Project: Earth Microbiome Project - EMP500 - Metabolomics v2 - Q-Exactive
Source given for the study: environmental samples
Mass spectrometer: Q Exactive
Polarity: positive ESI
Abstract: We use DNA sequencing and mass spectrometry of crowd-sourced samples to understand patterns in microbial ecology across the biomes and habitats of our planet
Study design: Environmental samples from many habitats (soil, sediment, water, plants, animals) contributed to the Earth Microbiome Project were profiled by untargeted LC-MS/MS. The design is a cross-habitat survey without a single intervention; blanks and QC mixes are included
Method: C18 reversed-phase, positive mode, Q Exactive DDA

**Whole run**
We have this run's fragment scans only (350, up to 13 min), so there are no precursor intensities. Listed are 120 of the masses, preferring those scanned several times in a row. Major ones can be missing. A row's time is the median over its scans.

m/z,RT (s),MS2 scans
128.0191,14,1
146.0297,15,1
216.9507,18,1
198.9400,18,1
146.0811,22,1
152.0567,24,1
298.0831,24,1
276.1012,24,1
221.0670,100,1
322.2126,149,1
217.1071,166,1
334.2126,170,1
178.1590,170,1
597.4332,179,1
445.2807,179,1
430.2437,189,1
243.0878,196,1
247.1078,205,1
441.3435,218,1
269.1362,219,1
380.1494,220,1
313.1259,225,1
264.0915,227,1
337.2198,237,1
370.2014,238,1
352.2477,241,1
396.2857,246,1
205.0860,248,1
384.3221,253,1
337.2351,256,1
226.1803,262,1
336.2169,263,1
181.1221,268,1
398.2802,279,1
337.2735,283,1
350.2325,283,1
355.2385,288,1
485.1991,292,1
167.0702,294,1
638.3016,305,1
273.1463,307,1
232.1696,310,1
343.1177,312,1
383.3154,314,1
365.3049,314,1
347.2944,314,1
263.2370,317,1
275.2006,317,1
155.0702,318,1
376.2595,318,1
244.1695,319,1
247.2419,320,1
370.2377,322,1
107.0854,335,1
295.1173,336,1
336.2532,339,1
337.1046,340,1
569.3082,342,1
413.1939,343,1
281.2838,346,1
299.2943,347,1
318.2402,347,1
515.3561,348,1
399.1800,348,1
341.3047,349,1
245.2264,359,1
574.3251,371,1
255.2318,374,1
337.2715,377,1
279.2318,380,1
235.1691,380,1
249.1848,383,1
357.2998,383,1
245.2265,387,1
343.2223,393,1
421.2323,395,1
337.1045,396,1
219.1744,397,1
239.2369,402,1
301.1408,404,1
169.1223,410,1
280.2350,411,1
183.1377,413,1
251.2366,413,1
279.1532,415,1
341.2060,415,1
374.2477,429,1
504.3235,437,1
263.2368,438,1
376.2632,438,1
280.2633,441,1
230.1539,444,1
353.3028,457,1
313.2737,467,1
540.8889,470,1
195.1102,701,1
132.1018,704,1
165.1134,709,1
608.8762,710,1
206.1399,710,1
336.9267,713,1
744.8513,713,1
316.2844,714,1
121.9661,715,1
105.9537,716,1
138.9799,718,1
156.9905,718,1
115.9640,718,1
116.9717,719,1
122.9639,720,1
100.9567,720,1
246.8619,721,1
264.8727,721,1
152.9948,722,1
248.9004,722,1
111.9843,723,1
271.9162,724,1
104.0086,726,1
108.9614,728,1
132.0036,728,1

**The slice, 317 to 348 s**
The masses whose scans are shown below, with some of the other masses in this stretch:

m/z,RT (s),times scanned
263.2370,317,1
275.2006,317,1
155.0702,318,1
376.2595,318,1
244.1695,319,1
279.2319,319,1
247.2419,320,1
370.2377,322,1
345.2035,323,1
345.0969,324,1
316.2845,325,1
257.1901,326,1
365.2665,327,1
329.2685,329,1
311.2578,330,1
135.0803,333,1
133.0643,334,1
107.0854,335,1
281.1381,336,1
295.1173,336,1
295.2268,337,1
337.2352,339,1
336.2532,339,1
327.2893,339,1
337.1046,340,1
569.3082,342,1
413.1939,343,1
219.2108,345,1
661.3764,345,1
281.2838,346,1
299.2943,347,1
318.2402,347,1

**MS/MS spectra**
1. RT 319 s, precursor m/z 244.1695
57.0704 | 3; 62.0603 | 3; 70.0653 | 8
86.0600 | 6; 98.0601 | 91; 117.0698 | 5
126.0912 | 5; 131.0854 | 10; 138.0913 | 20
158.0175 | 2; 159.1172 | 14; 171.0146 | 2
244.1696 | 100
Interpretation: Best ion formula, uncertain: C16H22NO+.
Assigned peaks: 70.0653 = C4H8N+ loss of C12H14O | 86.0600 = C4H8NO+ loss of C12H14 | 98.0601 = C5H8NO+ loss of C11H14 | 117.0698 = C9H9+ loss of C7H13NO | 126.0912 = C7H12NO+ loss of C9H10 | 131.0854 = C10H11+ loss of C6H11NO | 138.0913 = C8H12NO+ loss of C8H10 | 159.1172 = C12H15+ loss of C4H7NO | 244.1696 = precursor

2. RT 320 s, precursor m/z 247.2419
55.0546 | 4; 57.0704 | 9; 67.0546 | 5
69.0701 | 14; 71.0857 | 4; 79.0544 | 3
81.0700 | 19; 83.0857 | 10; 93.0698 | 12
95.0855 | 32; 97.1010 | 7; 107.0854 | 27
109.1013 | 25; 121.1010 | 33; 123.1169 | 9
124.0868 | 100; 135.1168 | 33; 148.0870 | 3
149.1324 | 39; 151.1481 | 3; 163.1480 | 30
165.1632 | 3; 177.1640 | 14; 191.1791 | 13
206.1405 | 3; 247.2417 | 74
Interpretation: Composition C18H31+; not identified further.
Possible structures (probability): octadeca-7,9,12-trien-6-ol, CCCCCC=CCC=CC=CC(O)CCCCC as [M+H-H2O]+ (0.16) | octadeca-9,12,15-trien-8-ol, CCC=CCC=CCC=CC(O)CCCCCCC as [M+H-H2O]+ (0.08) | octadeca-3,6,9,12-tetraene, CCC=CCC=CCC=CCC=CCCCCC as [M+H]+ (0.06) | something else (0.70)
Assigned peaks: 57.0704 = C4H9+ loss of C14H22 | 67.0546 = C5H7+ loss of C13H24 | 69.0701 = C5H9+ loss of C13H22 | 71.0857 = C5H11+ loss of C13H20 | 81.0700 = C6H9+ loss of C12H22 | 83.0857 = C6H11+ loss of C12H20 | 93.0698 = C7H9+ loss of C11H22 | 95.0855 = C7H11+ loss of C11H20 | 97.1010 = C7H13+ loss of C11H18 | 107.0854 = C8H11+ loss of C10H20 | 109.1013 = C8H13+ loss of C10H18 | 121.1010 = C9H13+ loss of C9H18 | 123.1169 = C9H15+ loss of C9H16 | 135.1168 = C10H15+ loss of C8H16 | 149.1324 = C11H17+ loss of C7H14 | 163.1480 = C12H19+ loss of C6H12 | 177.1640 = C13H21+ loss of C5H10 | 191.1791 = C14H23+ loss of C4H8 | 247.2417 = precursor

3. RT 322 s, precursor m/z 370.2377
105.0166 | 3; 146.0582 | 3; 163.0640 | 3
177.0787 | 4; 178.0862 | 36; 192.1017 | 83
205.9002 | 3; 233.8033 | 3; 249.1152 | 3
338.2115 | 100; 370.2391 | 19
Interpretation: Likely formula C23H31NO3 ([M+H]+, ion C23H32NO3+).
Possible structures for C23H31NO3 [M+H]+ (probability): COc1c(C)[nH]c2c(c1=O)C(CCCCCc1ccccc1)CCC2OC (0.19) | COc1c(C)n(OC)c2c(c1=O)C(CCCCCc1ccccc1)CCC2 (0.06) | something else (0.75)
Assigned peaks: 178.0862 = C10H12NO2+ loss of C13H20O | 192.1017 = C11H14NO2+ loss of C12H18O | 338.2115 = C22H28NO2+ loss of CH4O | 370.2391 = precursor

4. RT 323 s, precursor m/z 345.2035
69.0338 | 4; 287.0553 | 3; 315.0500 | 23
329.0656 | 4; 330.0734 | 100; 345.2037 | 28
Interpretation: Composition C19H30NaO4+; not identified further. A better scan would help confirm this.

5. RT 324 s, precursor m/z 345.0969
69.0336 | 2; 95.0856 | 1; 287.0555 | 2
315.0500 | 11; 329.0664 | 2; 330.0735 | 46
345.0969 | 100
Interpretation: [M+H]+ of C18H16O7; best candidate, uncertain: Pachypodol, COc1cc(O)c2c(=O)c(OC)c(-c3ccc(O)c(OC)c3)oc2c1.
Possible structures for C18H16O7 [M+H]+ (probability): Pachypodol, COc1cc(O)c2c(=O)c(OC)c(-c3ccc(O)c(OC)c3)oc2c1 (0.50) | Ayanin, COc1cc(O)c2c(=O)c(OC)c(-c3ccc(OC)c(O)c3)oc2c1 (0.11) | something else (0.39)
Assigned peaks: 287.0555 = C15H11O6+ loss of C3H6O | 315.0500 = C16H11O7+ loss of C2H6 | 330.0735 = C17H14O7+• | 345.0969 = precursor

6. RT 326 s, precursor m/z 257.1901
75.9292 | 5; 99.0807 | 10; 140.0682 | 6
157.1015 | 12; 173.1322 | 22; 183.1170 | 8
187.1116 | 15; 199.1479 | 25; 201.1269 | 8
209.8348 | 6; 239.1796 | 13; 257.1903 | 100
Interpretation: Composition C18H25O+; not identified further.
Assigned peaks: 99.0807 = C6H11O+ loss of C12H14 | 157.1015 = C12H13+ loss of C6H12O | 173.1322 = C13H17+ loss of C5H8O | 183.1170 = C14H15+ loss of C4H10O | 187.1116 = C13H15O+ loss of C5H10 | 199.1479 = C15H19+ loss of C3H6O | 201.1269 = C14H17O+ loss of C4H8 | 239.1796 = C18H23+ loss of H2O | 257.1903 = precursor

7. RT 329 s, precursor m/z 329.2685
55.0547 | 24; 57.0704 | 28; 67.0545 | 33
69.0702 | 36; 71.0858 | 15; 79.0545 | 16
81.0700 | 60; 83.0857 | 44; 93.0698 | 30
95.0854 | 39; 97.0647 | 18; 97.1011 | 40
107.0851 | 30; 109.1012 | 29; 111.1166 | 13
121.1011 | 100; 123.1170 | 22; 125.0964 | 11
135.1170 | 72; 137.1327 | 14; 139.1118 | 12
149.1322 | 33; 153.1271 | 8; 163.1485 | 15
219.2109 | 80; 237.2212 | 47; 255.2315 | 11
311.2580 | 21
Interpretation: Likely formula C19H36O4 ([M+H]+, ion C19H37O4+).
Assigned peaks: 55.0547 = C4H7+ | 57.0704 = C4H9+ | 67.0545 = C5H7+ | 69.0702 = C5H9+ | 71.0858 = C5H11+ | 79.0545 = C6H7+ | 81.0700 = C6H9+ | 83.0857 = C6H11+ | 93.0698 = C7H9+ | 95.0854 = C7H11+ | 97.0647 = C6H9O+ | 97.1011 = C7H13+ | 107.0851 = C8H11+ | 109.1012 = C8H13+ | 111.1166 = C8H15+ | 121.1011 = C9H13+ | 123.1170 = C9H15+ | 125.0964 = C8H13O+ | 135.1170 = C10H15+ | 137.1327 = C10H17+ loss of C9H20O4 | 139.1118 = C9H15O+ loss of C10H22O3 | 149.1322 = C11H17+ | 153.1271 = C10H17O+ loss of C9H20O3 | 163.1485 = C12H19+ | 219.2109 = C16H27+ | 237.2212 = C16H29O+ loss of C3H8O3 | 255.2315 = C16H31O2+ loss of C3H6O2 | 311.2580 = C19H35O3+ loss of H2O

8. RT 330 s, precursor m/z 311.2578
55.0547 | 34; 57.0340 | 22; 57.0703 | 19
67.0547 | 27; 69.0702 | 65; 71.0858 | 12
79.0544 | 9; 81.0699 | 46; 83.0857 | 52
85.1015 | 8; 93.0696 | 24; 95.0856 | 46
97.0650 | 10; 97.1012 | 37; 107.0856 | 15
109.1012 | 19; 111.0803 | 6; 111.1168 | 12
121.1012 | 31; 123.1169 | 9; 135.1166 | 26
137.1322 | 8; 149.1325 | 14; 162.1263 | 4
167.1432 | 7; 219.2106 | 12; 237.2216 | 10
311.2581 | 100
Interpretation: Comes out with scan 7, and the two masses fit one molecule, C19H36O4, as [M+H]+ there and [M+H-H2O]+ here. The ion is then C19H35O3+.
Assigned peaks: 55.0547 = C4H7+ | 57.0340 = C3H5O+ | 57.0703 = C4H9+ | 67.0547 = C5H7+ | 69.0702 = C5H9+ | 71.0858 = C5H11+ | 79.0544 = C6H7+ | 81.0699 = C6H9+ | 83.0857 = C6H11+ | 85.1015 = C6H13+ | 93.0696 = C7H9+ | 95.0856 = C7H11+ | 97.0650 = C6H9O+ | 97.1012 = C7H13+ | 107.0856 = C8H11+ | 109.1012 = C8H13+ | 111.0803 = C7H11O+ | 111.1168 = C8H15+ | 121.1012 = C9H13+ loss of C10H22O3 | 123.1169 = C9H15+ loss of C10H20O3 | 135.1166 = C10H15+ loss of C9H20O3 | 137.1322 = C10H17+ loss of C9H18O3 | 149.1325 = C11H17+ loss of C8H18O3 | 167.1432 = C11H19O+ loss of C8H16O2 | 219.2106 = C16H27+ loss of C3H8O3 | 237.2216 = C16H29O+ loss of C3H6O2 | 311.2581 = precursor

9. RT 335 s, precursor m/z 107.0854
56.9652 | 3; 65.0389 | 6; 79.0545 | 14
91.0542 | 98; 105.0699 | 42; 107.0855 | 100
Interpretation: Composition C8H11+; not identified further.
Assigned peaks: 65.0389 = C5H5+ loss of C3H6 | 79.0545 = C6H7+ loss of C2H4 | 91.0542 = C7H7+ loss of CH4 | 107.0855 = precursor

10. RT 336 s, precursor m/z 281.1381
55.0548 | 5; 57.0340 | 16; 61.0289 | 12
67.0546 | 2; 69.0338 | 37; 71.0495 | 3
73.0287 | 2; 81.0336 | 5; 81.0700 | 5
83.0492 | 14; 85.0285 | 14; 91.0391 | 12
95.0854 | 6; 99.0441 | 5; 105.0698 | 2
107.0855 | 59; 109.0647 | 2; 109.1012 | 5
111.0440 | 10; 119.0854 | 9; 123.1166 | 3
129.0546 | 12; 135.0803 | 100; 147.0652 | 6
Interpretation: Composition C15H21O5+; not identified further.
Possible structures for C15H22O6 [M+H-H2O]+ (probability): Cc1ccc(C2OC(CO)C(O)C(C(O)CO)O2)cc1C (0.27) | Cc1ccc(C2OCC(O)C(C(O)C(O)CO)O2)cc1C (0.09) | Cc1ccc(C2OCC(O)C(C(O)C(O)CO)O2)c(C)c1 (0.07) | something else (0.57)
Assigned peaks: 55.0548 = C4H7+ | 57.0340 = C3H5O+ | 61.0289 = C2H5O2+ | 69.0338 = C4H5O+ | 81.0336 = C5H5O+ | 81.0700 = C6H9+ | 83.0492 = C5H7O+ loss of C10H14O4 | 85.0285 = C4H5O2+ loss of C11H16O3 | 91.0391 = C3H7O3+ loss of C12H14O2 | 95.0854 = C7H11+ loss of C8H10O5 | 99.0441 = C5H7O2+ loss of C10H14O3 | 107.0855 = C8H11+ loss of C7H10O5 | 109.1012 = C8H13+ loss of C7H8O5 | 111.0440 = C6H7O2+ loss of C9H14O3 | 119.0854 = C9H11+ loss of C6H10O5 | 129.0546 = C6H9O3+ loss of C9H12O2 | 135.0803 = C9H11O+ loss of C6H10O4 | 147.0652 = C6H11O4+ loss of C9H10O

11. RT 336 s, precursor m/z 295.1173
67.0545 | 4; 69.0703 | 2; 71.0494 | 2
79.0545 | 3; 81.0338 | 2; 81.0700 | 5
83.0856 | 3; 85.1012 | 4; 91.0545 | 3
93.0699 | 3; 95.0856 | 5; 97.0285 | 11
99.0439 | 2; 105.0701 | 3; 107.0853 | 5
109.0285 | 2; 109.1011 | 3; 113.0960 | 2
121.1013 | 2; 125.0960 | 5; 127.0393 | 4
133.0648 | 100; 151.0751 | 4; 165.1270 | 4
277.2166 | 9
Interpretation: Composition C15H19O6+; not identified further.
Assigned peaks: 67.0545 = C5H7+ | 81.0700 = C6H9+ | 95.0856 = C7H11+ | 97.0285 = C5H5O2+ loss of C10H14O4 | 107.0853 = C8H11+ loss of C7H8O6 | 125.0960 = C8H13O+ loss of C7H6O5 | 133.0648 = C9H9O+ loss of C6H10O5 | 151.0751 = C9H11O2+ loss of C6H8O4 | 165.1270 = C11H17O+ loss of C4H2O5

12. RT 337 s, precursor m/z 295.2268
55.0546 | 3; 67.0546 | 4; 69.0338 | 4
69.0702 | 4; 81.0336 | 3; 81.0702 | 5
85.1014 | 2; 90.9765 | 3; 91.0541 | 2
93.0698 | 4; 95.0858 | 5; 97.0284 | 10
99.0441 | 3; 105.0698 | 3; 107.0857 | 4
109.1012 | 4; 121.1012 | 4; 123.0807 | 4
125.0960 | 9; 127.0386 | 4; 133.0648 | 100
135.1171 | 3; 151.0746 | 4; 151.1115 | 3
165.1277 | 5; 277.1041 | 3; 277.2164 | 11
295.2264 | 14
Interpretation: Composition C18H31O3+; not identified further.
Assigned peaks: 69.0338 = C4H5O+ | 81.0702 = C6H9+ | 95.0858 = C7H11+ | 97.0284 = C5H5O2+ loss of C13H26O | 107.0857 = C8H11+ loss of C10H20O3 | 125.0960 = C8H13O+ loss of C10H18O2 | 133.0648 = C9H9O+ | 165.1277 = C11H17O+ loss of C7H14O2 | 277.2164 = C18H29O2+ loss of H2O | 295.2264 = precursor

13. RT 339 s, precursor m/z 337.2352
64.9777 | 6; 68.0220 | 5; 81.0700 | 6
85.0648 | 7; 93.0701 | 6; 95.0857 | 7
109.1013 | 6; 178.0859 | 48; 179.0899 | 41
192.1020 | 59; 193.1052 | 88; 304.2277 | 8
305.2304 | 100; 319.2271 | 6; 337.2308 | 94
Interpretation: Low-mass fragments fit 109.1013 C8H13+, 95.0857 C7H11+, 93.0701 C7H9+, 85.0648 C5H9O+, 81.0700 C6H9+. No confident formula. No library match.

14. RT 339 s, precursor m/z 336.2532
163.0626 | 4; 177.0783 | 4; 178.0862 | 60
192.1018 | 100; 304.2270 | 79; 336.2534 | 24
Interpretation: Likely formula C20H33NO3 ([M+H]+, ion C20H34NO3+).
Possible structures for C20H33NO3 [M+H]+ (probability): CCCCCCCCC1CCC(OC)c2[nH]c(C)c(OC)c(=O)c21 (0.19) | CCCCCCCCC1CCCc2c1c(=O)c(OC)c(C)n2OC (0.09) | something else (0.72)
Assigned peaks: 178.0862 = C10H12NO2+ loss of C10H22O | 192.1018 = C11H14NO2+ loss of C9H20O | 304.2270 = C19H30NO2+ loss of CH4O | 336.2534 = precursor

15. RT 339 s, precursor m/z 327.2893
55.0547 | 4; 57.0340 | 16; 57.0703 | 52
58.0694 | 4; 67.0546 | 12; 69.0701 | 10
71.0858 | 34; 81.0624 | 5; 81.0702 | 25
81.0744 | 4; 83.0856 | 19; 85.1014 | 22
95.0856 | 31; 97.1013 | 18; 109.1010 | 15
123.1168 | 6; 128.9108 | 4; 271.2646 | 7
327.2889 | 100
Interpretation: Composition C20H39O3+; not identified further. Likely class: Glycerolipids.
Assigned peaks: 55.0547 = C4H7+ | 57.0340 = C3H5O+ | 57.0703 = C4H9+ | 67.0546 = C5H7+ | 69.0701 = C5H9+ | 71.0858 = C5H11+ | 81.0702 = C6H9+ | 83.0856 = C6H11+ | 85.1014 = C6H13+ | 95.0856 = C7H11+ | 97.1013 = C7H13+ | 109.1010 = C8H13+ | 123.1168 = C9H15+ | 327.2889 = precursor

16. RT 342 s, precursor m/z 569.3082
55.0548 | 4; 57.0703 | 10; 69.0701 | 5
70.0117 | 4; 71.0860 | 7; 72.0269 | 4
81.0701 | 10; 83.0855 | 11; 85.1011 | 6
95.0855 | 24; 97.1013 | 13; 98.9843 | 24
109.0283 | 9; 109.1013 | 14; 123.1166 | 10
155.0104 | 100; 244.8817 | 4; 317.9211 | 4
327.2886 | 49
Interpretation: Probably LPI 17:0, C26H51O12P, as [M+H-H2O]+.
Assigned peaks: 57.0703 = C4H9+ | 69.0701 = C5H9+ | 71.0860 = C5H11+ | 81.0701 = C6H9+ | 83.0855 = C6H11+ | 85.1011 = C6H13+ | 95.0855 = C7H11+ | 97.1013 = C7H13+ | 98.9843 = H4O4P+ | 109.0283 = C6H5O2+ | 109.1013 = C8H13+ | 123.1166 = C9H15+ | 155.0104 = C3H8O5P+ | 327.2886 = C20H39O3+

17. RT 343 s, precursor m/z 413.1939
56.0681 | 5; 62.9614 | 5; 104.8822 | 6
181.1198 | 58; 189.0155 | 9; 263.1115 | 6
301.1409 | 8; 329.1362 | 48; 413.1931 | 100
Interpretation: Best ion formula, uncertain: C22H30NaO6+.
Assigned peaks: 181.1198 = C9H18NaO2+ | 189.0155 = C8H6NaO4+ | 301.1409 = C16H22NaO4+ loss of C6H8O2 | 329.1362 = C17H22NaO5+ loss of C5H8O | 413.1931 = precursor

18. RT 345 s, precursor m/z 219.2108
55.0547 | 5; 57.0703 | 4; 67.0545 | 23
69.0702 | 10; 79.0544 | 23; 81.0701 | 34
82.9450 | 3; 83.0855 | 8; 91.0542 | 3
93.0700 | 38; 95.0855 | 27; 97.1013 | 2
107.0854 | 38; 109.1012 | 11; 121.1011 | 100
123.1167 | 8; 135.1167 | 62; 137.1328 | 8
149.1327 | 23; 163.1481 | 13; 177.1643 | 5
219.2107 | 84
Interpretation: Composition C16H27+; not identified further.
Assigned peaks: 55.0547 = C4H7+ loss of C12H20 | 67.0545 = C5H7+ loss of C11H20 | 69.0702 = C5H9+ loss of C11H18 | 79.0544 = C6H7+ loss of C10H20 | 81.0701 = C6H9+ loss of C10H18 | 83.0855 = C6H11+ loss of C10H16 | 93.0700 = C7H9+ loss of C9H18 | 95.0855 = C7H11+ loss of C9H16 | 107.0854 = C8H11+ loss of C8H16 | 109.1012 = C8H13+ loss of C8H14 | 121.1011 = C9H13+ loss of C7H14 | 123.1167 = C9H15+ loss of C7H12 | 135.1167 = C10H15+ loss of C6H12 | 137.1328 = C10H17+ loss of C6H10 | 149.1327 = C11H17+ loss of C5H10 | 163.1481 = C12H19+ loss of C4H8 | 177.1643 = C13H21+ loss of C3H6 | 219.2107 = precursor

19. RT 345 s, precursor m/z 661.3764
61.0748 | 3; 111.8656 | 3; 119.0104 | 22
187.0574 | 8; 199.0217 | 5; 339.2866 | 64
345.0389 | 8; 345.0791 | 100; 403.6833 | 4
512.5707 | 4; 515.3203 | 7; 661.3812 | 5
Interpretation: Formula candidates: C31H58NaO13+, score 0.65. If right, neutral C31H58O13, [M+Na]+. If C31H58NaO13+: assigned product ions: 345.0791 C12H18NaO10+, 339.2866 C19H40NaO3+, 199.0217 C6H8NaO6+, 187.0574 C6H12NaO5+, 119.0104 C5H4NaO2+. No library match.

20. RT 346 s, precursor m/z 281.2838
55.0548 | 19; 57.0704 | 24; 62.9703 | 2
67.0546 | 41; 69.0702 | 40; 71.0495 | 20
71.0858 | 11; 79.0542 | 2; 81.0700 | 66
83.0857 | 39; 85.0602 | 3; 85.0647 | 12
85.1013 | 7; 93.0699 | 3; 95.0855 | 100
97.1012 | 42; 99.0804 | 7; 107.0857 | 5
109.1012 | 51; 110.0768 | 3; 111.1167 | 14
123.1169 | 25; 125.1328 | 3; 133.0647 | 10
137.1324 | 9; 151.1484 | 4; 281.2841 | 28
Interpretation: Composition C19H37O+; not identified further.
Assigned peaks: 55.0548 = C4H7+ | 57.0704 = C4H9+ | 67.0546 = C5H7+ | 69.0702 = C5H9+ | 71.0495 = C4H7O+ | 71.0858 = C5H11+ | 81.0700 = C6H9+ | 83.0857 = C6H11+ loss of C13H26O | 85.0647 = C5H9O+ loss of C14H28 | 85.1013 = C6H13+ loss of C13H24O | 95.0855 = C7H11+ loss of C12H26O | 97.1012 = C7H13+ loss of C12H24O | 99.0804 = C6H11O+ loss of C13H26 | 107.0857 = C8H11+ | 109.1012 = C8H13+ loss of C11H24O | 111.1167 = C8H15+ loss of C11H22O | 123.1169 = C9H15+ loss of C10H22O | 137.1324 = C10H17+ loss of C9H20O | 151.1484 = C11H19+ loss of C8H18O | 281.2841 = precursor

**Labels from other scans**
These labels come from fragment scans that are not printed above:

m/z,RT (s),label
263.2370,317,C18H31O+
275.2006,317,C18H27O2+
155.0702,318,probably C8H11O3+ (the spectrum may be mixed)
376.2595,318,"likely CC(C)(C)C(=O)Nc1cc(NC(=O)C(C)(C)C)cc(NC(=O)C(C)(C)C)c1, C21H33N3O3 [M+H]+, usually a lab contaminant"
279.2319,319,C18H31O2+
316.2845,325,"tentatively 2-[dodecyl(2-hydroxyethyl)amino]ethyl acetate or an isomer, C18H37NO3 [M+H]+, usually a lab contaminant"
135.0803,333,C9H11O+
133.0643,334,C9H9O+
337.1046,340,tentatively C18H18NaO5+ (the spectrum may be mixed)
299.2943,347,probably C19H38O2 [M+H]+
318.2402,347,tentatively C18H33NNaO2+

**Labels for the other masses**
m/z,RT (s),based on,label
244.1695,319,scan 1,tentatively C16H22NO+
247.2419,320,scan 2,C18H31+
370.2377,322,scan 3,probably C23H31NO3 [M+H]+
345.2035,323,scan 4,probably C19H30NaO4+
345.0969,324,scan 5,"tentatively Pachypodol, C18H16O7 [M+H]+"
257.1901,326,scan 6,C18H25O+
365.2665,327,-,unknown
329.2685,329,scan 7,probably C19H36O4 [M+H]+
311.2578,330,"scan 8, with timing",probably [M+H-H2O]+ of the molecule that gives 329.2685 (C19H36O4)
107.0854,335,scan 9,C8H11+
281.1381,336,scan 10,C15H21O5+
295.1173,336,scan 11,C15H19O6+
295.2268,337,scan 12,C18H31O3+
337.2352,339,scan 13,unknown
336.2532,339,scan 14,probably C20H33NO3 [M+H]+
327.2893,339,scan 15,C20H39O3+
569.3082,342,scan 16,"likely LPI 17:0, C26H51O12P [M+H-H2O]+"
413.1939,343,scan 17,tentatively C22H30NaO6+
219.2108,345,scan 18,C16H27+
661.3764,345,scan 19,unknown
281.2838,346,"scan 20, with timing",probably [M+H-H2O]+ of the molecule that gives 299.2943 (C19H38O2)

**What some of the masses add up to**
- At 329 s, 2 masses probably come from one molecule, C19H36O4: 329.2685 [M+H]+ and 311.2578 [M+H-H2O]+.
- At 347 s, 2 masses probably come from one molecule, C19H38O2: 299.2943 [M+H]+ and 281.2838 [M+H-H2O]+.